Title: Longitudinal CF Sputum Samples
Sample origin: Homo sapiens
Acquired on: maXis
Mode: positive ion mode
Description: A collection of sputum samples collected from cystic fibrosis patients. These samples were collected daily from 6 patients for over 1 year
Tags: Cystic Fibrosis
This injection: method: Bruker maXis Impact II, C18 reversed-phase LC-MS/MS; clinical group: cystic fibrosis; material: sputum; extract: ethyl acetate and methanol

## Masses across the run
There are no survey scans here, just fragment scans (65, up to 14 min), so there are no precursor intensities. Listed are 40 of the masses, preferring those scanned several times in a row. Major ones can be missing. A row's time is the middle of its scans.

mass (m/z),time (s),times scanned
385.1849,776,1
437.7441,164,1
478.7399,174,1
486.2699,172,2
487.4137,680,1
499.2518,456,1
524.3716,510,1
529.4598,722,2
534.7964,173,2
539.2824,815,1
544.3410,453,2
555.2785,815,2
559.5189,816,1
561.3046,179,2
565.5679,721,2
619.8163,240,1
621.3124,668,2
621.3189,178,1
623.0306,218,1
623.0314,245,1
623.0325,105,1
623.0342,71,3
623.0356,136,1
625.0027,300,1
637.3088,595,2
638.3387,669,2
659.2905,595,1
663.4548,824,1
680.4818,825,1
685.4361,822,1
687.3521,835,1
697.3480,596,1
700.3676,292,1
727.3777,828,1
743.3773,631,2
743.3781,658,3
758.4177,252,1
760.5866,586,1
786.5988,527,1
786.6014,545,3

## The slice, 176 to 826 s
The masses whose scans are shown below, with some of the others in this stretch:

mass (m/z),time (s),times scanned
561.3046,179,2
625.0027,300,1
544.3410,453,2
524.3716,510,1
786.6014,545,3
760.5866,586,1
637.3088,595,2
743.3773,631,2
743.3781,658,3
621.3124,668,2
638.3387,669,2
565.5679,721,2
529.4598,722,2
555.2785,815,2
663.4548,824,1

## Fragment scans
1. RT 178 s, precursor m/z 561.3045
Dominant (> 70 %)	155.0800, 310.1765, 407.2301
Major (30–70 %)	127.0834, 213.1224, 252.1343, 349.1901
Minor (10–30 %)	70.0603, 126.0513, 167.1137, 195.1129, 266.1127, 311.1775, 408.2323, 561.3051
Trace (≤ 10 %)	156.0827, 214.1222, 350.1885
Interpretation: Ion C27H41N6O7+, likely [M+H]+ of C27H40N6O7; structure open. Confidence 0.98.
Annotated peaks: 167.1137 C4H15N4O3+; 195.1129 C10H15N2O2+; 213.1224 C10H17N2O3+; 214.1222 C14H16NO+; 252.1343 C12H18N3O3+; 266.1127 C12H16N3O4+; 349.1901 C22H25N2O2+; 561.3051 C27H41N6O7+ (precursor)
Candidates for C27H40N6O7 [M+H]+, with the chance of each: NCC(=O)N1CCCC1C(=O)N1CCCC1C(=O)N1CCCC1C(=O)N1CCCC1C(=O)N1CCCC1C(=O)O (47%); O=C(NCC(=O)N1CCCC1C(=O)N1CCCC1C(=O)N1CCCC1C(=O)N1CCCC1C(=O)O)C1CCCN1 (in silico) (6%); none of these (47%)

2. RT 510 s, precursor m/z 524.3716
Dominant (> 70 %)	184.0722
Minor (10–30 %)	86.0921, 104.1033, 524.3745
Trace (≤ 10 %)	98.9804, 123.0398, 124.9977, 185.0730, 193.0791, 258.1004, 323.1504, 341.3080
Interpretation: C26H54NO7P, seen as [M+H]+: LPC 18:0. Alternative with the same formula: LPC 18:0 or its isomer PC O-18:0.
Annotated peaks: 184.0722 C5H15NO4P+; 524.3745 C26H55NO7P+ (precursor)

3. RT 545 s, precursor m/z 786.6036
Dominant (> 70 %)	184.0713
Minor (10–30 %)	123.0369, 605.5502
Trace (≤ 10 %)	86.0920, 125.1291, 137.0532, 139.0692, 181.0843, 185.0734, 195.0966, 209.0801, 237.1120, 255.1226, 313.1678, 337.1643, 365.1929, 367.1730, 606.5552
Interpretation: Level 3: PC 36:2 | C44H84NO8P | [M+H]+.
Annotated peaks: 181.0843 C10H13O3+; 184.0713 C5H15NO4P+; 209.0801 C11H13O4+; 237.1120 C13H17O4+; 255.1226 C13H19O5+; 605.5502 C39H73O4+

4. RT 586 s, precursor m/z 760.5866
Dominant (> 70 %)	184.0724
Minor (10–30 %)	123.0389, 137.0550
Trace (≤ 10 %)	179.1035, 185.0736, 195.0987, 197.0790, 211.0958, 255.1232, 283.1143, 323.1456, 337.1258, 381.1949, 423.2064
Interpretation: Lipid: PC 34:1 (C42H82NO8P, [M+H]+).
Annotated peaks: 184.0724 C5H15NO4P+; 197.0790 C10H13O4+; 211.0958 C11H15O4+; 255.1232 C13H19O5+

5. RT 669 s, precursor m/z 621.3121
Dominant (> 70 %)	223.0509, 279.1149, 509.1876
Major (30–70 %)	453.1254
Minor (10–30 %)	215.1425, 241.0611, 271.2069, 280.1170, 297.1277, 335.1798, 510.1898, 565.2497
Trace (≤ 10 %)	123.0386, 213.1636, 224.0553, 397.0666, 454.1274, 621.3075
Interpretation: Ion C33H51O7P2+, likely [M+H]+ of C33H50O7P2; structure open. Confidence 0.92.
Annotated peaks: 213.1636 C16H21+; 215.1425 C15H19O+; 241.0611 C11H14O4P+; 271.2069 C19H27O+; 297.1277 C22H17O+; 335.1798 C26H23+; 453.1254 C21H27O7P2+; 509.1876 C25H35O7P2+; 565.2497 C29H43O7P2+; 621.3075 C33H51O7P2+ (precursor)

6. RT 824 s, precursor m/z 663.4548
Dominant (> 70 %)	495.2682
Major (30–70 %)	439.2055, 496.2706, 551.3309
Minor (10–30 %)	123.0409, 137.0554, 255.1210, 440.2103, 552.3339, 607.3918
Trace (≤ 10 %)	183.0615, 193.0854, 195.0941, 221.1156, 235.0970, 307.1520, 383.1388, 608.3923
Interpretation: Tentative: Tris(2,4-di-tert-butylphenyl)phosphate (C42H63O4P, [M+H]+), CC(C)(C)c1ccc(OP(=O)(Oc2ccc(C(C)(C)C)cc2C(C)(C)C)Oc2ccc(C(C)(C)C)cc2C(C)(C)C)c(C(C)(C)C)c1, or a close isomer.
Annotated peaks: 383.1388 C22H24O4P+; 439.2055 C26H32O4P+; 495.2682 C30H40O4P+; 551.3309 C34H48O4P+; 607.3918 C38H56O4P+

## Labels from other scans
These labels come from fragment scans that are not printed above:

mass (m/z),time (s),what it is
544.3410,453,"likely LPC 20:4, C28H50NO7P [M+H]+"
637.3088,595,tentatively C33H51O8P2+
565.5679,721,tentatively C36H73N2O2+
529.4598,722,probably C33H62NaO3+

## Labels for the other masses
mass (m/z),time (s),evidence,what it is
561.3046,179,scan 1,probably C27H40N6O7 [M+H]+
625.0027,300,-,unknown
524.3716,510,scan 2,"putatively LPC 18:0 or an isomer, C26H54NO7P [M+H]+"
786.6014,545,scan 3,"PC 36:2, C44H84NO8P [M+H]+"
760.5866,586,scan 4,"PC 34:1, C42H82NO8P [M+H]+"
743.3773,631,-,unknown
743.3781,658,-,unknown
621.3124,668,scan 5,probably C33H50O7P2 [M+H]+
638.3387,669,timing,probably [M+NH4]+ of the molecule that gives 621.3124 (C33H50O7P2)
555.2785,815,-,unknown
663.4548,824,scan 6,"tentatively Tris(2,4-di-tert-butylphenyl)phosphate or an isomer, C42H63O4P [M+H]+, usually a lab contaminant"

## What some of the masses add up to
- At 668 s, 2 masses probably come from one molecule, C33H50O7P2: 621.3124 [M+H]+ and 638.3387 [M+NH4]+.